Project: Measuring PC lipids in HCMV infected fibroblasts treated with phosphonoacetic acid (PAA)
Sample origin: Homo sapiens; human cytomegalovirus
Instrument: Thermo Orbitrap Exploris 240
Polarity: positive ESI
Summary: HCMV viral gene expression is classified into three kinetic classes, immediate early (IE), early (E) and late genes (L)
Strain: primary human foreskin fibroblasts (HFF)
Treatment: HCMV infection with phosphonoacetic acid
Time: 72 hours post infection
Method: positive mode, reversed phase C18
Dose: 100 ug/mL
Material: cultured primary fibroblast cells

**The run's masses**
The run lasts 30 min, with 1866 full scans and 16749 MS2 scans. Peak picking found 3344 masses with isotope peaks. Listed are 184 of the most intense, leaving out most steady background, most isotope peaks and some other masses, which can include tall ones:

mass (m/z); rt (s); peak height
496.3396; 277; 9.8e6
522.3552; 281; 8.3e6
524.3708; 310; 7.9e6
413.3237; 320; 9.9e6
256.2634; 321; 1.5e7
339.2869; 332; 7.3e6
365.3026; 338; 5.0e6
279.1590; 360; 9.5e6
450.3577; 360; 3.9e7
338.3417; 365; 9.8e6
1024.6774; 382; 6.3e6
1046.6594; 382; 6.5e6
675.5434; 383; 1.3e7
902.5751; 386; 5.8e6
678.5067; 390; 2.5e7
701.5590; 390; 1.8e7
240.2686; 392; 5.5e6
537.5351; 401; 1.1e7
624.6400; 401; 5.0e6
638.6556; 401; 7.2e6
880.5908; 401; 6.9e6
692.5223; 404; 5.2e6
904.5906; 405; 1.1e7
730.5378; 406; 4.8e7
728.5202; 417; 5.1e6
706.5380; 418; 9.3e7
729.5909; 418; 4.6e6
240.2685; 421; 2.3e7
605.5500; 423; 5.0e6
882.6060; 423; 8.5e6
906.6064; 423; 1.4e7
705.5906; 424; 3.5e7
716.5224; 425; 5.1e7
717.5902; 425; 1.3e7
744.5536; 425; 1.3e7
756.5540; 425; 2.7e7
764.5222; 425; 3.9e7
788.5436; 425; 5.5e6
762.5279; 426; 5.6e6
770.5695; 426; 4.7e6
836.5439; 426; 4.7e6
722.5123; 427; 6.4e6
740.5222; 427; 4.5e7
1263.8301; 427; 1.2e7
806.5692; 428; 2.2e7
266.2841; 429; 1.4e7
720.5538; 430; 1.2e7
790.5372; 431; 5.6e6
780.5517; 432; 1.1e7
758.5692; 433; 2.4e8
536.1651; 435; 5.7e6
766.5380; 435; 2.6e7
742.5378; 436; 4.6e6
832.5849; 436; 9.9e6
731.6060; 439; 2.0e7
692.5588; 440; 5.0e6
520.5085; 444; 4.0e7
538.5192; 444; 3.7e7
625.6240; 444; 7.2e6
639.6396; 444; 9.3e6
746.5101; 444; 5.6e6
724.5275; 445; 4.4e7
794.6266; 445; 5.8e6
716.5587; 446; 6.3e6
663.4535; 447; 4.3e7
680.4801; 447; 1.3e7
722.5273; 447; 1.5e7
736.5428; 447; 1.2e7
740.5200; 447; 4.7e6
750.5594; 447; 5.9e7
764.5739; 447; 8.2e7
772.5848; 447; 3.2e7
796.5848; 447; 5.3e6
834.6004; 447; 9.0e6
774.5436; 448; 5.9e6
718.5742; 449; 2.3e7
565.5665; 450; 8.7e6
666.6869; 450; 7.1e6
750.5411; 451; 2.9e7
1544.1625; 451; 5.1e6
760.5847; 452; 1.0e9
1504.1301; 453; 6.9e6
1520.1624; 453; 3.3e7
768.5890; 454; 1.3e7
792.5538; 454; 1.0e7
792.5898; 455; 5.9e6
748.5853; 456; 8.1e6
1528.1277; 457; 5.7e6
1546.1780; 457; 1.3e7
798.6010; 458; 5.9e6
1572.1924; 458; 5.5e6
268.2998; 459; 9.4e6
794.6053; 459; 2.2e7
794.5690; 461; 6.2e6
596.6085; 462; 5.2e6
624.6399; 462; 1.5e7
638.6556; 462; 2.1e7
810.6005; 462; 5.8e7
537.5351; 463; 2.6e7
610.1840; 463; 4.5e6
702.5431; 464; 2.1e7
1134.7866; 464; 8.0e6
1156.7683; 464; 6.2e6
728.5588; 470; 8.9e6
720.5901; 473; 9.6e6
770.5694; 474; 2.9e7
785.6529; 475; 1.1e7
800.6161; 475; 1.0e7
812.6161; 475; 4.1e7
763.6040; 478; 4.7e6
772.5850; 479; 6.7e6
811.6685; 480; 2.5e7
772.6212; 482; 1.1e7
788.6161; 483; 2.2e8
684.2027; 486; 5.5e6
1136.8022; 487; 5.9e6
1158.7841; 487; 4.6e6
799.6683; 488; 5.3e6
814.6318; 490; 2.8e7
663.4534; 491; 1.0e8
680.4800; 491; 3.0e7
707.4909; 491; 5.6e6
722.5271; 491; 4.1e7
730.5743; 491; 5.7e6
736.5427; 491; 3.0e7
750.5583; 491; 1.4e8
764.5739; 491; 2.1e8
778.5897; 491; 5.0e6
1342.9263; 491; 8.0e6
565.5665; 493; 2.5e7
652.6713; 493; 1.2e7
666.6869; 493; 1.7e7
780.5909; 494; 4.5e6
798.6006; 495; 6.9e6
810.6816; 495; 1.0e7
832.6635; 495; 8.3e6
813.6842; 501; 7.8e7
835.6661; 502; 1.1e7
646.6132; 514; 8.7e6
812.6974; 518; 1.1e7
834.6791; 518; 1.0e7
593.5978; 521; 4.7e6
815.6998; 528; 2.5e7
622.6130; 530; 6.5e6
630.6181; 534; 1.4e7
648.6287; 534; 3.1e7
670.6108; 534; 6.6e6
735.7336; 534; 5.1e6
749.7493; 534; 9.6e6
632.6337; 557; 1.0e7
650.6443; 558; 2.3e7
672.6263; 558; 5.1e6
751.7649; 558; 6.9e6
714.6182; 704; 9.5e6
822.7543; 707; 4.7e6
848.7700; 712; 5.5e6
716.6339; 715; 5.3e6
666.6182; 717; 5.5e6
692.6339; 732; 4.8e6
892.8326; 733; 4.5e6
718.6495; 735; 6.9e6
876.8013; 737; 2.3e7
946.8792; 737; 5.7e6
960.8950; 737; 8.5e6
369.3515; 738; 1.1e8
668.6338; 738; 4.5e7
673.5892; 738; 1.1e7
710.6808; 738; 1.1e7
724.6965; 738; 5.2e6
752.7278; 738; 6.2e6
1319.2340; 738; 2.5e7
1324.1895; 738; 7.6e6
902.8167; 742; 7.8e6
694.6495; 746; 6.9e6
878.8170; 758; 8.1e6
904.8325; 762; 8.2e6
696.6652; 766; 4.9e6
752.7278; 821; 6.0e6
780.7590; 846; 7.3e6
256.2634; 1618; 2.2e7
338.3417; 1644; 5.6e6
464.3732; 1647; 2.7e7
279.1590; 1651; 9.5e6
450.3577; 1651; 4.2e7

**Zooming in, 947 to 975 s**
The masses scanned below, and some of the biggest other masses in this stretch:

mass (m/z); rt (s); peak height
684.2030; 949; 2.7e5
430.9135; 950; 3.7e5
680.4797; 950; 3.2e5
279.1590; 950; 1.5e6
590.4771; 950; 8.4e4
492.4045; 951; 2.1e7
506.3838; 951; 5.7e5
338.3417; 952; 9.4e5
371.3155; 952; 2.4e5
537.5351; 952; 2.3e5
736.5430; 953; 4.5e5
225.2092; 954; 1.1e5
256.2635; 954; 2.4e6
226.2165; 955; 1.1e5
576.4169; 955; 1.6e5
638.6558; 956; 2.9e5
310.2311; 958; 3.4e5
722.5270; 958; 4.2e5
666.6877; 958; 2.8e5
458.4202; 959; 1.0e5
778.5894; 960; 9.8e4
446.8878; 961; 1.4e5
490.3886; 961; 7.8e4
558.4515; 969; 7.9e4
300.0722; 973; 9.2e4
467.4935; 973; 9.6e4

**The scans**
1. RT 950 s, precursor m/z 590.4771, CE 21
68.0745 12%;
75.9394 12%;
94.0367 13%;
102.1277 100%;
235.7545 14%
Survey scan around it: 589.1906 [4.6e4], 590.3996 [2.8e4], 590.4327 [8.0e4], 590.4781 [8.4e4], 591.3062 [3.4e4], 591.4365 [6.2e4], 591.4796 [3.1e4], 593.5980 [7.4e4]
Ranked ion formulas (unconfirmed): C36H64NO5+, score 0.25. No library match. The spectrum may be mixed.

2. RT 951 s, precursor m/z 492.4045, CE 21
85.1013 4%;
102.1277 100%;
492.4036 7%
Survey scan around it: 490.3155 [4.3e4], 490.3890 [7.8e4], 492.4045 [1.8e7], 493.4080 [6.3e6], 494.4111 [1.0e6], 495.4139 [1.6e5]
Tentatively CCCCCCNC(=O)CCC(C)C1CCC2C3C(O)CC4CC(O)CCC4(C)C3CC(O)C12C (C30H53NO4, [M+H]+). Estimated probability 0.51.
Annotated peaks: 102.1277 = C6H16N+ | 492.4036 = C30H54NO4+ precursor
Structure candidates for C30H53NO4 [M+H]+, most likely first: CCCCCCNC(=O)CCC(C)C1CCC2C3C(O)CC4CC(O)CCC4(C)C3CC(O)C12C (0.51) | CCCCCCNC(=O)CCC(C)C1CCC2C3C(O)C(O)C4CC(O)CCC4(C)C3CCC12C (in silico) (0.04) | something else (0.45)

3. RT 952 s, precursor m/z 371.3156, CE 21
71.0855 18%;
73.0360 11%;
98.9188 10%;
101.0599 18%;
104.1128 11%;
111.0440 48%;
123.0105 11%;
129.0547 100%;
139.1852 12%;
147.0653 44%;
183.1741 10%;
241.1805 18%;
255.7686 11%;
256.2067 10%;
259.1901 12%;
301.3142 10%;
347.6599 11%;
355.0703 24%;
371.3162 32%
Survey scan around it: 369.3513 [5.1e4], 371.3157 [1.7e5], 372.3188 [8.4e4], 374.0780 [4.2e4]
[M+H]+ of C22H42O4, probably Di(2-ethylhexyl) adipate, CCCCC(CC)COC(=O)CCCCC(=O)OCC(CC)CCCC. Estimated probability 0.87. Likely class: Fatty Acyls.
Annotated peaks: 71.0855 = C5H11+ | 101.0599 = C5H9O2+ | 111.0440 = C6H7O2+ | 129.0547 = C6H9O3+ | 147.0653 = C6H11O4+ | 183.1741 = C12H23O+ (C10H20O3 lost) | 241.1805 = C14H25O3+ from *C(=O)CCCCC(=O)OCC(CC)CCCC | 259.1901 = C14H27O4+ from *OC(=O)CCCCC(=O)OCC(CC)CCCC | 371.3162 = C22H43O4+ precursor
Structure candidates for C22H42O4 [M+H]+, most likely first: Di(2-ethylhexyl) adipate, CCCCC(CC)COC(=O)CCCCC(=O)OCC(CC)CCCC (0.87) | Dioctyl adipate, CCCCCCCCOC(=O)CCCCC(=O)OCCCCCCCC (0.03) | something else (0.10)

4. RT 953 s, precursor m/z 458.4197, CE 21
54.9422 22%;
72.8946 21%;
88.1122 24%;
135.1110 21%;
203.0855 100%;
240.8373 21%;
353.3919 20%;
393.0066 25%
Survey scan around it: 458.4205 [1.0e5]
Tentative composition C27H56NO4+. A better scan would help confirm this.

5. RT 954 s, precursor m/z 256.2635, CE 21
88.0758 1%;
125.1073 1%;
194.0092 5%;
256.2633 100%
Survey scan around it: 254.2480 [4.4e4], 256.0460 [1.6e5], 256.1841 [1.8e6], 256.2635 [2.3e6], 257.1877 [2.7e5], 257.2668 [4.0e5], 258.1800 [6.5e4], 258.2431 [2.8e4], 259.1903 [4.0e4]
Composition C16H34NO+; not identified further. May be an in-source fragment.

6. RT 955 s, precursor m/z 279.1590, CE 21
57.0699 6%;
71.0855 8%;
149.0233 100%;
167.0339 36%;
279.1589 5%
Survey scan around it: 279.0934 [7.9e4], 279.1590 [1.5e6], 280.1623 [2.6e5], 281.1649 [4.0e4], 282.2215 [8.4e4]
Tentatively MEHP, CCCCC(CC)COC(=O)c1ccccc1C(=O)O (C16H22O4, [M+H]+). Estimated probability 0.67.
Annotated peaks: 57.0699 = C4H9+ | 71.0855 = C5H11+ | 149.0233 = C8H5O3+ (C8H18O lost) | 167.0339 = C8H7O4+ (C8H16 lost) | 279.1589 = C16H23O4+ precursor
Structure candidates for C16H22O4 [M+H]+, most likely first: MEHP, CCCCC(CC)COC(=O)c1ccccc1C(=O)O (0.67) | Octyl hydrogen phthalate, CCCCCCCCOC(=O)c1ccccc1C(=O)O (0.04) | something else (0.29)

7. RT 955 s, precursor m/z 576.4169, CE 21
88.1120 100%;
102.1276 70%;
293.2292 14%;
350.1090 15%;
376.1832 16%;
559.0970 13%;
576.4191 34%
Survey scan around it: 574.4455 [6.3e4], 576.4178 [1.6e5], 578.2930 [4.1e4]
No confident formula. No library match.

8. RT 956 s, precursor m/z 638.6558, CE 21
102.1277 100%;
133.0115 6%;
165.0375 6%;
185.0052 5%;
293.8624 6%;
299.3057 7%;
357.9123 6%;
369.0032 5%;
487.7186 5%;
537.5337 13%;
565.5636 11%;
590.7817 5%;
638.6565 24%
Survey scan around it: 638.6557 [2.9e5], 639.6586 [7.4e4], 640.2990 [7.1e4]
Ranked ion formulas (unconfirmed): C40H84N3O2+, score 0.25. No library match.

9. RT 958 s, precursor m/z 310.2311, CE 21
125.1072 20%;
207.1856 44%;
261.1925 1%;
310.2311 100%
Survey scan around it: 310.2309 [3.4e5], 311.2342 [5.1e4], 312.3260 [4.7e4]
Tentative composition C17H32N3S+. Estimated probability 0.58.
Annotated peaks: 125.1072 = C7H13N2+ (C10H19NS lost) | 207.1856 = C13H23N2+ (C4H9NS lost) | 310.2311 = C17H32N3S+ precursor
Structure candidates for C17H31N3S [M+H]+, most likely first: N,N'-dicyclohexylthiomorpholine-4-carboximidamide, C1CCC(N=C(NC2CCCCC2)N2CCSCC2)CC1 (0.14) | something else (0.86)

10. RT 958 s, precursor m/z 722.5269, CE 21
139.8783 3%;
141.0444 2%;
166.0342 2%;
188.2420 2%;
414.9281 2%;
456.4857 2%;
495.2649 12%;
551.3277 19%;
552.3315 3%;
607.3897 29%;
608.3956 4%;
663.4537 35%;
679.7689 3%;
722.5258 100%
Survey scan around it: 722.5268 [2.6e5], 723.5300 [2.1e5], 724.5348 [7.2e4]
Neutral losses: C3H9N to 663.4537. No confident formula. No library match.

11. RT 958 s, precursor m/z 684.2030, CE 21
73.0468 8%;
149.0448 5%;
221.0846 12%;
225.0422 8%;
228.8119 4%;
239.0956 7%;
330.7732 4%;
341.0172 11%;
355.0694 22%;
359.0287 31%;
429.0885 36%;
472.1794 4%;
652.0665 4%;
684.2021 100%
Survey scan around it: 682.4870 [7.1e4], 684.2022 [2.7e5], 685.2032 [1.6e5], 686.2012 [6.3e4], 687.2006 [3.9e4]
Likely siloxane background ion. Estimated probability 0.95.

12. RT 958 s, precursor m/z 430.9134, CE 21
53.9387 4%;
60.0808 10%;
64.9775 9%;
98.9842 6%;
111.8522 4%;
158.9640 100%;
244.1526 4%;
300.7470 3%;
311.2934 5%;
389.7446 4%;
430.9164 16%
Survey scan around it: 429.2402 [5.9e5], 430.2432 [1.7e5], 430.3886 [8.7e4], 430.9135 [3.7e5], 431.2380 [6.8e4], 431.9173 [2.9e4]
Likely salt cluster ion. A better scan would help confirm this. Estimated probability 0.78.

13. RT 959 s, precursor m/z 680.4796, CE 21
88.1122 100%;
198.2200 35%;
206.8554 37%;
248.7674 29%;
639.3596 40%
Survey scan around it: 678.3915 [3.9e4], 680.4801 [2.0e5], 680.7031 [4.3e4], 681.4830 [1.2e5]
Composition C42H67NO4P+; not identified further. This ion alone may not settle the call.

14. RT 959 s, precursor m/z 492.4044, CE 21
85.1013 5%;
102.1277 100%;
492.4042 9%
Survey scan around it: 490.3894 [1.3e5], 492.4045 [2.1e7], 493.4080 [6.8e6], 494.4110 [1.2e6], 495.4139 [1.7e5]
Tentative composition C30H54NO4+. Estimated probability 0.51.
Annotated peaks: 85.1013 = C6H13+ | 102.1277 = C6H16N+ | 492.4042 = C30H54NO4+ precursor

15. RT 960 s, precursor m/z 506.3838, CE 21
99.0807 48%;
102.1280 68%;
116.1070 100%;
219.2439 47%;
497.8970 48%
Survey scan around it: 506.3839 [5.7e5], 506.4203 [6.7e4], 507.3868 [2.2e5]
Tentative composition C30H52NO5+. Estimated probability 0.81.
Annotated peaks: 99.0807 = C6H11O+ | 102.1280 = C6H16N+ | 116.1070 = C6H14NO+

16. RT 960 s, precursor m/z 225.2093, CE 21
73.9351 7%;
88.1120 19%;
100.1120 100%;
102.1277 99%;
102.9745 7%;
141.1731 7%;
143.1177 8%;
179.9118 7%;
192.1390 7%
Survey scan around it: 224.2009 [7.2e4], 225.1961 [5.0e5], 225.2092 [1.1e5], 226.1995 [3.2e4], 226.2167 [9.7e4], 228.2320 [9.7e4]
No confident formula. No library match. The spectrum may be mixed.

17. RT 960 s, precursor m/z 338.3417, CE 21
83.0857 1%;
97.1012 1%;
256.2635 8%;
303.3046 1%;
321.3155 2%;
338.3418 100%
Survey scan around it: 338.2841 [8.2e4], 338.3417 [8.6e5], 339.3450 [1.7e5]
Likely formula C22H43NO ([M+H]+, ion C22H44NO+). Estimated probability 0.75.
Annotated peaks: 83.0857 = C6H11+ | 97.1012 = C7H13+ | 256.2635 = C16H34NO+ (C6H10 lost) | 303.3046 = C22H39+ (H2O + NH3 lost) | 321.3155 = C22H41O+ (NH3 lost) | 338.3418 = C22H44NO+ precursor
Structure candidates for C22H43NO [M+H]+, most likely first: N-cyclohexylhexadecanamide, CCCCCCCCCCCCCCCC(=O)NC1CCCCC1 (0.11) | something else (0.89)

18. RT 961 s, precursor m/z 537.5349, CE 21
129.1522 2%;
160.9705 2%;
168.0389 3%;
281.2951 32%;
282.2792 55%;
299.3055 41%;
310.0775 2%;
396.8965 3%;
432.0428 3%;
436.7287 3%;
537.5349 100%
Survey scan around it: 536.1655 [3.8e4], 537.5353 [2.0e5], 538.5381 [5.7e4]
Likely N-[2-(hexadecanoylamino)ethyl]hexadecanamide, CCCCCCCCCCCCCCCC(=O)NCCNC(=O)CCCCCCCCCCCCCCC or a close isomer (C34H68N2O2, [M+H]+). Estimated probability 0.71. Likely class: Fatty Acyls.
Annotated peaks: 281.2951 = C18H37N2+ | 282.2792 = C18H36NO+ | 299.3055 = C18H39N2O+ | 537.5349 = C34H69N2O2+ precursor

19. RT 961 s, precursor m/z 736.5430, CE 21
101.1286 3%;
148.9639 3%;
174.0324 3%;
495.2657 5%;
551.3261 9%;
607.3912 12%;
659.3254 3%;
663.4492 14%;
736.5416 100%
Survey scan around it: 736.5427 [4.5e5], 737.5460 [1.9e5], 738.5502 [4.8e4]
Tentative composition C51H71NNaO+. A better scan would help confirm this.

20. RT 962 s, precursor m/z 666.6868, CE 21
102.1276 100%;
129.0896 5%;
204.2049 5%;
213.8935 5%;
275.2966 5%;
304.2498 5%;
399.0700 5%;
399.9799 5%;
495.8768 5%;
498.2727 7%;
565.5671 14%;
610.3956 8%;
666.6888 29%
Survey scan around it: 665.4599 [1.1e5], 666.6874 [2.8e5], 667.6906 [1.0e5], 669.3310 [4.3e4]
Ranked ion formulas (unconfirmed): C42H88N3O2+, score 0.17. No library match.

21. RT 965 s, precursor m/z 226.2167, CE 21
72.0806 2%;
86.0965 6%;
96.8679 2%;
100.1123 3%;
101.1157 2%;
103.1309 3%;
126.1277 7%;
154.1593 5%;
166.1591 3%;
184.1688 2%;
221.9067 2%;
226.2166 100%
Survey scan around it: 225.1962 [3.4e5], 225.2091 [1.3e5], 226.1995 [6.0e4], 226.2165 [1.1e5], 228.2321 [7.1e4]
Tentative composition C14H28NO+. Estimated probability 0.84.
Annotated peaks: 72.0806 = C4H10N+ (C10H18O lost) | 86.0965 = C5H12N+ (C9H16O lost) | 100.1123 = C6H14N+ (C8H14O lost) | 126.1277 = C8H16N+ (C6H12O lost) | 154.1593 = C10H20N+ (C4H8O lost) | 166.1591 = C11H20N+ (C3H8O lost) | 184.1688 = C11H22NO+ (C3H6 lost) | 226.2166 = C14H28NO+ precursor

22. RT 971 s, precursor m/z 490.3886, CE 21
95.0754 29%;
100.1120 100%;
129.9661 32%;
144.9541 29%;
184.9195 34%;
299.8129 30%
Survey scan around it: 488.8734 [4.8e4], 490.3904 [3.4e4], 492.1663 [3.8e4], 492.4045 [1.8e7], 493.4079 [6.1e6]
Tentative composition C30H52NO4+. Some main peaks are unassigned, so the spectrum may be mixed.

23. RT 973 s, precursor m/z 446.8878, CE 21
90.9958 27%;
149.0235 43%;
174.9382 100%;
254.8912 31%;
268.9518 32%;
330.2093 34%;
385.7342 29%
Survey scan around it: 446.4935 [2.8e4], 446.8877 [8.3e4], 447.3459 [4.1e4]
Likely inorganic or metal-containing ion. Estimated probability 0.65.

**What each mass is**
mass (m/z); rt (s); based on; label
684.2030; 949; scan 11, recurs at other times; probably a siloxane background ion (perhaps background, or a peak's tail)
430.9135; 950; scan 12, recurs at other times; probably a salt cluster ion (perhaps background, or a peak's tail)
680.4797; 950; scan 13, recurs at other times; probably C42H67NO4P+ (perhaps background, or a peak's tail)
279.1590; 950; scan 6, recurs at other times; tentatively MEHP, C16H22O4 [M+H]+, usually a lab contaminant (perhaps background, or a peak's tail)
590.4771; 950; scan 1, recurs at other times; unlabelled (perhaps background, or a peak's tail)
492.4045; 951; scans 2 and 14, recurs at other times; tentatively CCCCCCNC(=O)CCC(C)C1CCC2C3C(O)CC4CC(O)CCC4(C)C3CC(O)C12C, C30H53NO4 [M+H]+ (perhaps background, or a peak's tail)
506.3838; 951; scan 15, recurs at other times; tentatively C30H52NO5+ (perhaps background, or a peak's tail)
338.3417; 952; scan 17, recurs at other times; probably C22H43NO [M+H]+ (perhaps background, or a peak's tail)
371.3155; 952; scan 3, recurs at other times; likely Di(2-ethylhexyl) adipate, C22H42O4 [M+H]+, usually a lab contaminant (perhaps background, or a peak's tail)
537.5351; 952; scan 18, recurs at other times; likely N-[2-(hexadecanoylamino)ethyl]hexadecanamide or an isomer, C34H68N2O2 [M+H]+, usually a lab contaminant (perhaps background, or a peak's tail)
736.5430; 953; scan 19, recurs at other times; tentatively C51H71NNaO+ (perhaps background, or a peak's tail)
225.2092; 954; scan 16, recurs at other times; unlabelled (perhaps background, or a peak's tail)
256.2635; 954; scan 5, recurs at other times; probably C16H34NO+ (perhaps background, or a peak's tail)
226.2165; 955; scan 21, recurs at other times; tentatively C14H28NO+ (perhaps background, or a peak's tail)
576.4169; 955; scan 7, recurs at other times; unlabelled (perhaps background, or a peak's tail)
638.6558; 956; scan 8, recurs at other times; unlabelled (perhaps background, or a peak's tail)
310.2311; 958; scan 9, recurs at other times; tentatively C17H32N3S+ (perhaps background, or a peak's tail)
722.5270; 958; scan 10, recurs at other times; unlabelled (perhaps background, or a peak's tail)
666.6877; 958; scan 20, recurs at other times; unlabelled (perhaps background, or a peak's tail)
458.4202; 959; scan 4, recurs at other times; tentatively C27H56NO4+ (perhaps background, or a peak's tail)
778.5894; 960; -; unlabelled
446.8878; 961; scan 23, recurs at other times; probably an inorganic or metal-containing ion (perhaps background, or a peak's tail)
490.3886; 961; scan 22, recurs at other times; tentatively C30H52NO4+ (the spectrum may be mixed) (perhaps background, or a peak's tail)
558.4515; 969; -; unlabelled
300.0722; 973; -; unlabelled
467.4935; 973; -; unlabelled